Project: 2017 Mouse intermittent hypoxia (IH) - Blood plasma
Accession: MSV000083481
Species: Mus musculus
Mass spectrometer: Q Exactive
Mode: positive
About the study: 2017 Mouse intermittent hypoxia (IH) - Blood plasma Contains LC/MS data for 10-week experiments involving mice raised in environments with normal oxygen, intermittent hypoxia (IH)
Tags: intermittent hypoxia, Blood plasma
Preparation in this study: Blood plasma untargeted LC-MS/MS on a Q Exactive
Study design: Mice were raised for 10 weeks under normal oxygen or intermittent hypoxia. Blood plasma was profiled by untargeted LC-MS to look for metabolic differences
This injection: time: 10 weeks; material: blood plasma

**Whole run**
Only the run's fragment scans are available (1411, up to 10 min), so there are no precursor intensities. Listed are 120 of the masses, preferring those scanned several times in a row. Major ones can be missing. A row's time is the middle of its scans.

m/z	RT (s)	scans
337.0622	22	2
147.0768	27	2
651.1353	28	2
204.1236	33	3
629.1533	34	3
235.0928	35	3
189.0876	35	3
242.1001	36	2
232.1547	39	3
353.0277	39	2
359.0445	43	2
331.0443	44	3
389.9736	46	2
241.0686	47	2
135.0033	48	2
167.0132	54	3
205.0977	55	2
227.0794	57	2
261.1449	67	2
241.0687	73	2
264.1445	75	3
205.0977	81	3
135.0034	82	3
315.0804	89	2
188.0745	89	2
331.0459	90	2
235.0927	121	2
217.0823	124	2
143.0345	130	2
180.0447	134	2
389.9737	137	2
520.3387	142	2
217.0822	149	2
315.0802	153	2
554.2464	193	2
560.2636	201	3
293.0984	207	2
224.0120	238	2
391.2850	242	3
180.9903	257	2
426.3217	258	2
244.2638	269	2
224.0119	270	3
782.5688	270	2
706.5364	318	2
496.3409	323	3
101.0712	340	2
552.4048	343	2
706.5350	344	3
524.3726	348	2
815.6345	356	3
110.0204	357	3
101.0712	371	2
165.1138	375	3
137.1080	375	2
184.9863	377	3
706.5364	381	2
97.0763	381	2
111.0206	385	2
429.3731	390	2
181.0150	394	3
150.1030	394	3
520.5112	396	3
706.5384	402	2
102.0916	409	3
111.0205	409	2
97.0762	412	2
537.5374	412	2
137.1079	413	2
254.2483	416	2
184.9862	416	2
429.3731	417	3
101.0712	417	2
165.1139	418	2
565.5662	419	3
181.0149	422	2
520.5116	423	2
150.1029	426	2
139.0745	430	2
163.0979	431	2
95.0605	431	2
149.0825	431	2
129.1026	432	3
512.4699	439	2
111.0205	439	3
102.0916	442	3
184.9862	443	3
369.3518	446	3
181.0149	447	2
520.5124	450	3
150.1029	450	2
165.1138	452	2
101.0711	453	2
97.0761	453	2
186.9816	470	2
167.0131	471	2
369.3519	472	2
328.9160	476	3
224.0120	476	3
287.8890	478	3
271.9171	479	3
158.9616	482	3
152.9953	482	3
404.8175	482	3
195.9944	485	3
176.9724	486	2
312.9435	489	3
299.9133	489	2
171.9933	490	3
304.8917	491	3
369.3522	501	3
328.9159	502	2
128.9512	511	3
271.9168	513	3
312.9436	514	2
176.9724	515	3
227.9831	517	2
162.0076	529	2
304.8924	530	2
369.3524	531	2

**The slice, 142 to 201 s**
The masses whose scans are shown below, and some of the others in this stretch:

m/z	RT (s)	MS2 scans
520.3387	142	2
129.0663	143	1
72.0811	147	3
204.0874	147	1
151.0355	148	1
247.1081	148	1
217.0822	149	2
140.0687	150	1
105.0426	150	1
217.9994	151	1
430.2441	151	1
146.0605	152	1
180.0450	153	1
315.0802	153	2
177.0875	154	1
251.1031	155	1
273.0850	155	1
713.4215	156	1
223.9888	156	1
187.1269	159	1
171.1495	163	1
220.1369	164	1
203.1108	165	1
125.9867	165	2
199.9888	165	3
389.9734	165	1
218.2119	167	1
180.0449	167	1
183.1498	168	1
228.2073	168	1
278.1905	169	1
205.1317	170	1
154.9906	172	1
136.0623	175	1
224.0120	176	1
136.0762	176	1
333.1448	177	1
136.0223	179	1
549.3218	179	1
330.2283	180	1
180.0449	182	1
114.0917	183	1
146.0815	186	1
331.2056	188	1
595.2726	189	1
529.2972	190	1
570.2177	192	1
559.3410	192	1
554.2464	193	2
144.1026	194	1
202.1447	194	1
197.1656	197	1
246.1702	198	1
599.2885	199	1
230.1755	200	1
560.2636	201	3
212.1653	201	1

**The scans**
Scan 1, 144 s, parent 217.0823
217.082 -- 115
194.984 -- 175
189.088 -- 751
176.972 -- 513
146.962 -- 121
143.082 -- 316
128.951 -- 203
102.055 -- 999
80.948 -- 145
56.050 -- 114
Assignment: Likely formula C8H12N2O5 ([M+H]+, ion C8H13N2O5+). Confidence 0.81. Likely class: Carboxylic acids and derivatives.
Assigned peaks: 56.050 C3H6N+; 102.055 C4H8NO2+; 143.082 C6H11N2O2+ loss of C2H2O3; 189.088 C7H13N2O4+ loss of CO; 217.082 C8H13N2O5+ precursor
Structure candidates, most likely first: 19% 2-[4-(carboxymethyl)-3-oxopiperazin-1-yl]acetic acid, O=C(O)CN1CCN(CC(=O)O)C(=O)C1 as [M+H]+; 7% Ethylenediaminetriacetic acid, O=C(O)CNCCN(CC(=O)O)CC(=O)O as [M+H-H2O]+; 74% not listed

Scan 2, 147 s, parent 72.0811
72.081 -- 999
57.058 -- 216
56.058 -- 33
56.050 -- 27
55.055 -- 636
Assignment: Likely formula C4H9N ([M+H]+, ion C4H10N+). Confidence 0.87.
Assigned peaks: 55.055 C4H7+ loss of NH3; 56.050 C3H6N+ loss of CH4; 72.081 C4H10N+ precursor

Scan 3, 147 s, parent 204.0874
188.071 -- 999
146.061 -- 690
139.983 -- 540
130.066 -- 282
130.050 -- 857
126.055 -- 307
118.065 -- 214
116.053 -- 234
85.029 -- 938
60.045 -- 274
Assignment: Composition C8H14NO5+; not identified further.

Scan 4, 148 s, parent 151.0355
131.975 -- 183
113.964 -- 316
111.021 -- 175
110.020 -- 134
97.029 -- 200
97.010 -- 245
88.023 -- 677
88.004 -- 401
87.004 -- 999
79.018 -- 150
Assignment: Low-mass fragments fit 97.029 C5H5O2+.

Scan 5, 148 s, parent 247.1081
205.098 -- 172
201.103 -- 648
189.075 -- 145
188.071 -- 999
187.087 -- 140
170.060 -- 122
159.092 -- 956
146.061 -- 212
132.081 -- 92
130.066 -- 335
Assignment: [M+H]+, C13H14N2O3, CC(=O)NC(Cc1c[nH]c2ccccc12)C(=O)O, N-Acetyltryptophan [level 2]. Class: Organic acids and derivatives / Carboxylic acids and derivatives.
Assigned peaks: 130.066 C9H8N+ indolylmethyl (quinolinium); 132.081 C9H10N+ (*Cc1c[nH]c2ccccc12); 146.061 C9H8NO+; 159.092 C10H11N2+ tryptophan immonium; 170.060 C11H8NO+ loss of C2H7NO2; 187.087 C11H11N2O+ loss of C2H4O2; 188.071 C11H10NO2+ (*C(Cc1c[nH]c2ccccc12)C(=O)O); 201.103 C12H13N2O+ loss of CH2O2; 205.098 C11H13N2O2+ loss of C2H2O

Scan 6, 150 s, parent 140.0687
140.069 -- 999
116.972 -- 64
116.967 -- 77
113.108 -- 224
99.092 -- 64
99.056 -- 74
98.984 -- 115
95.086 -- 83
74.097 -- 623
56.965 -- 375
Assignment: Low-mass fragments fit 99.056 C4H7N2O+.

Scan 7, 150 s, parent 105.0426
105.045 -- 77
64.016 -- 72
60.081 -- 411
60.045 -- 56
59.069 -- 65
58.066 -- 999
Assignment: Composition C4H6N2Na+; not identified further. This ion alone may not settle the call.

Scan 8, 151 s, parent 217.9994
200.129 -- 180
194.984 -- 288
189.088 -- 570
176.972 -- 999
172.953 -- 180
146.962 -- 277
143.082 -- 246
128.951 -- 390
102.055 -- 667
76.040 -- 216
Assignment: Probably not a sample metabolite as such: iron adduct ion, FeC5H10N2O4+. Confidence 0.89.

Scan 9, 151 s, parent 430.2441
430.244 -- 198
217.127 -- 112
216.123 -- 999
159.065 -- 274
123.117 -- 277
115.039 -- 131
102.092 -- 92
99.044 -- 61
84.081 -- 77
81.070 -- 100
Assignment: [M+H]+ of C21H35NO8, probably COC(=O)CCC(=O)OCCN1C(C)(C)CC(OC(=O)CCC(=O)OC)CC1(C)C. Confidence 0.78. Likely class: Carboxylic acids and derivatives.
Assigned peaks: 81.070 C6H9+; 84.081 C5H10N+ tetrahydropyridinium (piperidine type); 99.044 C5H7O2+; 102.092 C5H12NO+; 115.039 C5H7O3+ (*C(=O)CCC(=O)OC); 123.117 C9H15+; 159.065 C7H11O4+ (*CCOC(=O)CCC(=O)OC); 216.123 C10H18NO4+; 430.244 C21H36NO8+ precursor
Structure candidates for C21H35NO8 [M+H]+, most likely first: 78% COC(=O)CCC(=O)OCCN1C(C)(C)CC(OC(=O)CCC(=O)OC)CC1(C)C; 22% not listed

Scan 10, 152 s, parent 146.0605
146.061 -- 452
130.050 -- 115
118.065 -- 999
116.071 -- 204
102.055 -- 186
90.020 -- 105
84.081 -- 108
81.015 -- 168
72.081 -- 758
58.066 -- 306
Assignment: Tentative composition C9H8NO+. Possibly formed in the source.

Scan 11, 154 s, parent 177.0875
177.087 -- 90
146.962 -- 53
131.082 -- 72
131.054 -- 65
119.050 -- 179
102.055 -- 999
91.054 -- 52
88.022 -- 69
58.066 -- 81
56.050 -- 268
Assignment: Likely formula C6H12N2O4 ([M+H]+, ion C6H13N2O4+). Confidence 0.98. Likely class: Carboxylic acids and derivatives.
Assigned peaks: 56.050 C3H6N+; 58.066 C3H8N+; 102.055 C4H8NO2+ loss of C2H5NO2; 131.082 C5H11N2O2+ loss of CH2O2; 177.087 C6H13N2O4+ precursor
Structure candidates for C6H12N2O4 [M+H]+, most likely first: 45% Ethylenediaminediacetic acid, O=C(O)CNCCNCC(=O)O; 25% 2-amino-3-(carboxymethylamino)butanoic acid, CC(NCC(=O)O)C(N)C(=O)O; 6% 2-amino-4-(2-aminoacetyl)oxybutanoic acid, NCC(=O)OCCC(N)C(=O)O; 24% not listed

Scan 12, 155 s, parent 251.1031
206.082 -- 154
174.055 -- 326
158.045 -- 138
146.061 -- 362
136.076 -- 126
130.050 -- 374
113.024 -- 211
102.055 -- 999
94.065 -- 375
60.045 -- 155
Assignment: Tentatively methyl 4-(2-aminophenyl)-2-formamido-4-oxobutanoate, COC(=O)C(CC(=O)c1ccccc1N)NC=O or a related isomer (C12H14N2O4, [M+H]+). Confidence 0.51. Likely class: Carboxylic acids and derivatives.
Assigned peaks: 60.045 C2H6NO+; 94.065 C6H8N+; 102.055 C4H8NO2+; 113.024 C5H5O3+; 130.050 C5H8NO3+; 136.076 C8H10NO+; 146.061 C9H8NO+; 158.045 C6H8NO4+ loss of C6H7N; 174.055 C10H8NO2+ loss of C2H7NO2; 206.082 C11H12NO3+ loss of CH3NO
Structure candidates for C12H14N2O4 [M+H]+, most likely first: 34% methyl 4-(2-aminophenyl)-2-formamido-4-oxobutanoate, COC(=O)C(CC(=O)c1ccccc1N)NC=O; 66% not listed

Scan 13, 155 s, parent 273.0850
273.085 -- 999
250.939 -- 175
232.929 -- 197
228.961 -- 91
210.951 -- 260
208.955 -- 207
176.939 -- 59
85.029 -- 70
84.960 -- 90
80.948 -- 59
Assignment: Comes out with scan 12, and together they fit one molecule, C12H14N2O4, as [M+H]+ there and [M+Na]+ here. The ion is then C12H14N2NaO4+.

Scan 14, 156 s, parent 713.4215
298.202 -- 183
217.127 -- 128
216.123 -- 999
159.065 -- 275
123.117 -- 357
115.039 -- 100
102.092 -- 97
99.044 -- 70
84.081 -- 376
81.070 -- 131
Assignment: Tentative composition C36H61N2O12+. Confidence 0.67.
Assigned peaks: 81.070 C6H9+; 84.081 C5H10N+; 99.044 C5H7O2+; 102.092 C5H12NO+; 115.039 C5H7O3+; 123.117 C9H15+; 159.065 C7H11O4+; 216.123 C10H18NO4+; 298.202 C16H28NO4+

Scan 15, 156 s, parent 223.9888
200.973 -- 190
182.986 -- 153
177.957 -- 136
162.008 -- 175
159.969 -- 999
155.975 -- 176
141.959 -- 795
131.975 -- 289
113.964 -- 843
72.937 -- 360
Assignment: Reads as inorganic or metal-containing ion. Confidence 0.80.

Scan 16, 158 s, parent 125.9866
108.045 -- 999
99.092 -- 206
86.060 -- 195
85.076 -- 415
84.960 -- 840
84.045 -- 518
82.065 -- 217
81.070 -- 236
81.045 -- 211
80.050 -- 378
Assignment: Not annotated.

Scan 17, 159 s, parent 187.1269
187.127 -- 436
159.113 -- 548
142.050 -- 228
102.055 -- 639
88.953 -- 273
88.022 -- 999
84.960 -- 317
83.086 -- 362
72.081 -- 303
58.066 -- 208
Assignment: Tentative composition C9H19N2S+. This spectrum alone may not be enough to confirm it. Much of the strong signal is not assigned to this ion.

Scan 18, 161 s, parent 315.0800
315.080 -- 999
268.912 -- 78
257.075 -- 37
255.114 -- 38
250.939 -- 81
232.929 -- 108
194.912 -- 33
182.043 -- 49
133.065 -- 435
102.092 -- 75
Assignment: [M+Na]+ of C10H16N2O8, probably EDTA, O=C(O)CN(CCN(CC(=O)O)CC(=O)O)CC(=O)O. Confidence 0.81. Likely class: Carboxylic acids and derivatives. This ion alone may not settle the call.
Assigned peaks: 102.092 C5H12NO+; 133.065 C9H9O+; 182.043 C6H9NNaO4+; 257.075 C8H14N2NaO6+ loss of C2H2O2; 315.080 C10H16N2NaO8+ precursor

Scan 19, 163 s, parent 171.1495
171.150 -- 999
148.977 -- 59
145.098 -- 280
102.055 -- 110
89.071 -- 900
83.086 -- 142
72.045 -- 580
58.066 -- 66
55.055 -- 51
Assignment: Likely formula C9H18N2O ([M+H]+, ion C9H19N2O+). Confidence 0.87.
Assigned peaks: 55.055 C4H7+; 58.066 C3H8N+; 72.045 C3H6NO+ loss of C6H13N; 83.086 C6H11+ loss of C3H8N2O; 89.071 C3H9N2O+ loss of C6H10; 171.150 C9H19N2O+ precursor
Structure candidates for C9H18N2O [M+H]+, most likely first: 24% 3-Cyclohexyl-1,1-dimethylurea, CN(C)C(=O)NC1CCCCC1; 76% not listed

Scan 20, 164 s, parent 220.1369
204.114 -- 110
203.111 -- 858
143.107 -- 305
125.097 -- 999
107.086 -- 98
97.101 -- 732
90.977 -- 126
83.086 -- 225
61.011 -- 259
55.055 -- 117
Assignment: Composition C10H22NO2S+; not identified further. Confidence 0.96. Likely class: Lactones.
Assigned peaks: 55.055 C4H7+; 61.011 C2H5S+; 83.086 C6H11+; 97.101 C7H13+; 107.086 C8H11+; 125.097 C8H13O+; 143.107 C8H15O2+ loss of C2H7NS; 203.111 C10H19O2S+ loss of NH3

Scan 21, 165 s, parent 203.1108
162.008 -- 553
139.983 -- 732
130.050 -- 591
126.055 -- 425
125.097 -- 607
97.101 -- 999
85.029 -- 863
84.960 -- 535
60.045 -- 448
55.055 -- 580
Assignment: Tentative composition C10H19O2S+. This ion alone may not settle the call. Much of the strong signal is not assigned to this ion.

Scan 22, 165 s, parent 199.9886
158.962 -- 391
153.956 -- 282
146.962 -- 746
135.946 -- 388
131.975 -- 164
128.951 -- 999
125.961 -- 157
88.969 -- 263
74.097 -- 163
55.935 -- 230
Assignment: Reads as inorganic or metal-containing ion. Confidence 0.80.

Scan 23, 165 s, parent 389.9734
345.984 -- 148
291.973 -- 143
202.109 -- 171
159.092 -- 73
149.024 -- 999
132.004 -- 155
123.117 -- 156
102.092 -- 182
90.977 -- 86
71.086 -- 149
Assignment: Precursor loses CO2 to 345.984. Low-mass fragments fit 159.092 C10H11N2+, 123.117 C9H15+, 102.092 C5H12NO+, 71.086 C5H11+.

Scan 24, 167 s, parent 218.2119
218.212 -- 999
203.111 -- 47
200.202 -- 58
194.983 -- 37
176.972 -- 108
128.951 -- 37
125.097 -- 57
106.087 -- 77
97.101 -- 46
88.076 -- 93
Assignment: Composition C12H28NO2+; not identified further.

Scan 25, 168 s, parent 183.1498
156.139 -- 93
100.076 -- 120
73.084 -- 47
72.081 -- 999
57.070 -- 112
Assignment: Composition C10H19N2O+; not identified further. Confidence 1.00.
Assigned peaks: 57.070 C4H9+; 72.081 C4H10N+; 100.076 C5H10NO+ loss of C5H9N; 156.139 C9H18NO+ loss of HCN

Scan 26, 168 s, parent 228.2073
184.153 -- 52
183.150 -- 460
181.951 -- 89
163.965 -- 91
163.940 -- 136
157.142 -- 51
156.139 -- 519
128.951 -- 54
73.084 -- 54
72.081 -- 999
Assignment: Tentative composition C12H26N3O+. Confidence 0.58.
Assigned peaks: 72.081 C4H10N+; 156.139 C9H18NO+ loss of C3H8N2; 183.150 C10H19N2O+ loss of C2H7N

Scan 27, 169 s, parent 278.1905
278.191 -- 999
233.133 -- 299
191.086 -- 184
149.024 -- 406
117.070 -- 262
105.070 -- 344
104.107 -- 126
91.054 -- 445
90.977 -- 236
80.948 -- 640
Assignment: Composition C20H24N+; not identified further. Confidence 1.00. Likely class: Dibenzocycloheptenes.
Assigned peaks: 91.054 C7H7+; 105.070 C8H9+; 117.070 C9H9+; 191.086 C15H11+ loss of C5H13N; 233.133 C18H17+ loss of C2H7N; 278.191 C20H24N+ precursor

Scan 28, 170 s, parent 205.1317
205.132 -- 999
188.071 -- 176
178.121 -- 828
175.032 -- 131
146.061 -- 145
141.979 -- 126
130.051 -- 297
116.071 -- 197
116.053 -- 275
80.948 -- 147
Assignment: Composition C10H18N2NaO+; not identified further. This ion alone may not settle the call.

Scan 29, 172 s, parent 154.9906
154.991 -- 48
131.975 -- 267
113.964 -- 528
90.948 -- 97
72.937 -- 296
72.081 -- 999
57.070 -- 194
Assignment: Probably not a sample metabolite as such: iron adduct ion, FeC4H7N2O+. Confidence 0.94.

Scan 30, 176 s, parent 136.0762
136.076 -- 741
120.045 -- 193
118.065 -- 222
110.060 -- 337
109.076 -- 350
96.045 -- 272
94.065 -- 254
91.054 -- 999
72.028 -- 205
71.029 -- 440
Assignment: Composition C8H10NO+; not identified further. Confidence 0.94.
Assigned peaks: 91.054 C7H7+ loss of CH3NO; 94.065 C6H8N+ loss of C2H2O; 96.045 C5H6NO+ loss of C3H4; 110.060 C6H8NO+ loss of C2H2; 118.065 C8H8N+ loss of H2O; 120.045 C7H6NO+ loss of CH4; 136.076 C8H10NO+ precursor

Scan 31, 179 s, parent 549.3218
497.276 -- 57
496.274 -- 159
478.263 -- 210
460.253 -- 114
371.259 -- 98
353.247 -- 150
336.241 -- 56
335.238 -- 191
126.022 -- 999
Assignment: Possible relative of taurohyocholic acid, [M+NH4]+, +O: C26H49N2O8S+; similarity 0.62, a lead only. Candidate ion formulas, none certain: C26H49N2O8S+ 0.68. The first would be C26H45NO8S as [M+NH4]+. Assuming C26H49N2O8S+: assigned ions: 496.274 C26H42NO6S+, 478.263 C26H40NO5S+, 460.253 C26H38NO4S+, 371.259 C24H35O3+, 126.022 C2H8NO3S+.

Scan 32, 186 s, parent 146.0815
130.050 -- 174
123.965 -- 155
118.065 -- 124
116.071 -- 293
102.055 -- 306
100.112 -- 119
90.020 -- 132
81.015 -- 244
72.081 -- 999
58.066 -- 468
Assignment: Likely formula C6H11NO3 ([M+H]+, ion C6H12NO3+). Confidence 0.91. Likely class: Carboxylic acids and derivatives.
Assigned peaks: 58.066 C3H8N+ loss of C3H4O3; 72.081 C4H10N+ loss of C2H2O3; 90.020 C2H4NO3+ loss of C4H8; 102.055 C4H8NO2+ loss of C2H4O; 116.071 C5H10NO2+ loss of CH2O; 130.050 C5H8NO3+ loss of CH4
Structure candidates for C6H11NO3 [M+H]+, most likely first: 6% N-Isobutyrylglycine, CC(C)C(=O)NCC(=O)O; 4% N-butyrylglycine, CCCC(=O)NCC(=O)O; 3% 2-acetamidobutanoic acid, CCC(NC(C)=O)C(=O)O; 87% not listed

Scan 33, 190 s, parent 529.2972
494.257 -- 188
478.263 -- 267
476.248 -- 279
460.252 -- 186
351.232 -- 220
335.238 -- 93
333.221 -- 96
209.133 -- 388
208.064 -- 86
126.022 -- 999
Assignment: No confident match or formula.

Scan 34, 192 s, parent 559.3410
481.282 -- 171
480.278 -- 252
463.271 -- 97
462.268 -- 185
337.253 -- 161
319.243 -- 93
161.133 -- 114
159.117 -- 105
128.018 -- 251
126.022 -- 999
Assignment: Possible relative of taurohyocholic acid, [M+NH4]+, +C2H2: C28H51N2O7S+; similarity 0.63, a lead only. Low-mass fragments fit 161.133 C12H17+, 159.117 C12H15+.

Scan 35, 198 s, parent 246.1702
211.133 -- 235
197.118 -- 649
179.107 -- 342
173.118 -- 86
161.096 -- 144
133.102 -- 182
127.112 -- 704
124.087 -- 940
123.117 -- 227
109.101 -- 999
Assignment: Likely formula C12H20O4 ([M+NH4]+, ion C12H24NO4+). Confidence 0.94. Likely class: Keto acids and derivatives.
Assigned peaks: 109.101 C8H13+; 123.117 C9H15+; 127.112 C8H15O+; 133.102 C10H13+; 161.096 C11H13O+; 173.118 C9H17O3+ loss of C3H7NO; 179.107 C11H15O2+; 197.118 C11H17O3+; 211.133 C12H19O3+ loss of H2O + NH3

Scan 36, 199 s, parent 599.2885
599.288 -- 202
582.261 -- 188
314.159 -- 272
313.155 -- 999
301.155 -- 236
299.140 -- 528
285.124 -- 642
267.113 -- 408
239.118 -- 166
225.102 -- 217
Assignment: Tentatively C=CC1=C(C)C(=Cc2[nH]c(Cc3[nH]c(C=C4NC(=O)C(C)=C4C=C)c(C)c3CCC(=O)O)c(CCC(=O)OC)c2C)NC1=O or a related isomer (C34H38N4O6, [M+H]+). Confidence 0.51. Likely class: Tetrapyrroles and derivatives.
Assigned peaks: 225.102 C14H13N2O+; 239.118 C15H15N2O+; 267.113 C16H15N2O2+; 285.124 C16H17N2O3+; 299.140 C17H19N2O3+; 301.155 C17H21N2O3+; 313.155 C18H21N2O3+; 582.261 C34H36N3O6+ loss of NH3; 599.288 C34H39N4O6+ precursor
Structure candidates for C34H38N4O6 [M+H]+, most likely first: 6% C=CC1=C(C)C(=Cc2[nH]c(Cc3[nH]c(C=C4NC(=O)C(C)=C4C=C)c(C)c3CCC(=O)O)c(CCC(=O)OC)c2C)NC1=O; 4% C=CC1=C(C)C(=O)NC1=Cc1[nH]c(Cc2[nH]c(C=C3NC(=O)C(C)=C3C=C)c(C)c2CCC(=O)OC)c(CCC(=O)O)c1C; 90% not listed

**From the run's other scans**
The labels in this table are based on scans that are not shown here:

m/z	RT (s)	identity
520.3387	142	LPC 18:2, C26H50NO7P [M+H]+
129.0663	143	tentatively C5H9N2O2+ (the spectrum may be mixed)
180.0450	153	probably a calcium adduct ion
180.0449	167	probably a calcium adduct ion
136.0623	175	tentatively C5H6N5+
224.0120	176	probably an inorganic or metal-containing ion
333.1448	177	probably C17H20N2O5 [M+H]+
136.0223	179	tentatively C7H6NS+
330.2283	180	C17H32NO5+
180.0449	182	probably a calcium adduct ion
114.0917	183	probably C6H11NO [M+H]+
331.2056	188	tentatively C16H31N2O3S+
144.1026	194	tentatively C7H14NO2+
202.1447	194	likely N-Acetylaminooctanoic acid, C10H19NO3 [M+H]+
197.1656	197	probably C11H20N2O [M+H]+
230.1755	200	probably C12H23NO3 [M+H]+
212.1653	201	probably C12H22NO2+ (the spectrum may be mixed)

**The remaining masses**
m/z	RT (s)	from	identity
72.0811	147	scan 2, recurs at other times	probably C4H9N [M+H]+ (perhaps background, or a peak's tail)
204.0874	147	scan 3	probably C8H14NO5+
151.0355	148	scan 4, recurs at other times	unassigned (perhaps background, or a peak's tail)
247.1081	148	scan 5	putatively N-Acetyltryptophan, C13H14N2O3 [M+H]+
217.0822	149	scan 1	probably C8H12N2O5 [M+H]+
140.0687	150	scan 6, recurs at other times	unassigned (perhaps background, or a peak's tail)
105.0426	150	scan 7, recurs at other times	probably C4H6N2Na+ (perhaps background, or a peak's tail)
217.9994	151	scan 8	probably an iron adduct ion
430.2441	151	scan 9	likely COC(=O)CCC(=O)OCCN1C(C)(C)CC(OC(=O)CCC(=O)OC)CC1(C)C, C21H35NO8 [M+H]+, usually a lab contaminant
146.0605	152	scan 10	tentatively C9H8NO+
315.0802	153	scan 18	likely EDTA, C10H16N2O8 [M+Na]+, usually a lab contaminant
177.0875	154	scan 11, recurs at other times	probably C6H12N2O4 [M+H]+ (perhaps background, or a peak's tail)
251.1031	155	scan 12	tentatively methyl 4-(2-aminophenyl)-2-formamido-4-oxobutanoate or an isomer, C12H14N2O4 [M+H]+
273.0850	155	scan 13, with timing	probably [M+Na]+ of the molecule that gives 251.1031 (C12H14N2O4)
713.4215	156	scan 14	tentatively C36H61N2O12+
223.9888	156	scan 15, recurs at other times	probably an inorganic or metal-containing ion (perhaps background, or a peak's tail)
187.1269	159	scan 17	tentatively C9H19N2S+ (the spectrum may be mixed)
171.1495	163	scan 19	probably C9H18N2O [M+H]+
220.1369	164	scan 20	C10H22NO2S+
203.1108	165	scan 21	tentatively C10H19O2S+ (the spectrum may be mixed)
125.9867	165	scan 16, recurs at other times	unassigned (perhaps background, or a peak's tail)
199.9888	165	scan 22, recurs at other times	probably an inorganic or metal-containing ion (perhaps background, or a peak's tail)
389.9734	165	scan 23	unassigned
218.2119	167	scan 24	probably C12H28NO2+
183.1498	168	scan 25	C10H19N2O+
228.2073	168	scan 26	tentatively C12H26N3O+
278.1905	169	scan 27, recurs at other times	C20H24N+ (perhaps background, or a peak's tail)
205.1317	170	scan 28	probably C10H18N2NaO+
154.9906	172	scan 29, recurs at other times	probably an iron adduct ion (perhaps background, or a peak's tail)
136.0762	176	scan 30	C8H10NO+
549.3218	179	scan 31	unassigned
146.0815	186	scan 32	probably C6H11NO3 [M+H]+
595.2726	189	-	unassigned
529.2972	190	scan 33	unassigned
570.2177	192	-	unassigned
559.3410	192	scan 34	unassigned
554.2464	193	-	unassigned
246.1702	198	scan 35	probably C12H20O4 [M+NH4]+
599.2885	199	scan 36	tentatively C=CC1=C(C)C(=Cc2[nH]c(Cc3[nH]c(C=C4NC(=O)C(C)=C4C=C)c(C)c3CCC(=O)O)c(CCC(=O)OC)c2C)NC1=O or an isomer, C34H38N4O6 [M+H]+
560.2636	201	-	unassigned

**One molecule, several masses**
- At 155 s, 2 masses probably come from one molecule, tentatively methyl 4-(2-aminophenyl)-2-formamido-4-oxobutanoate or an isomer (C12H14N2O4): 251.1031 [M+H]+ and 273.0850 [M+Na]+.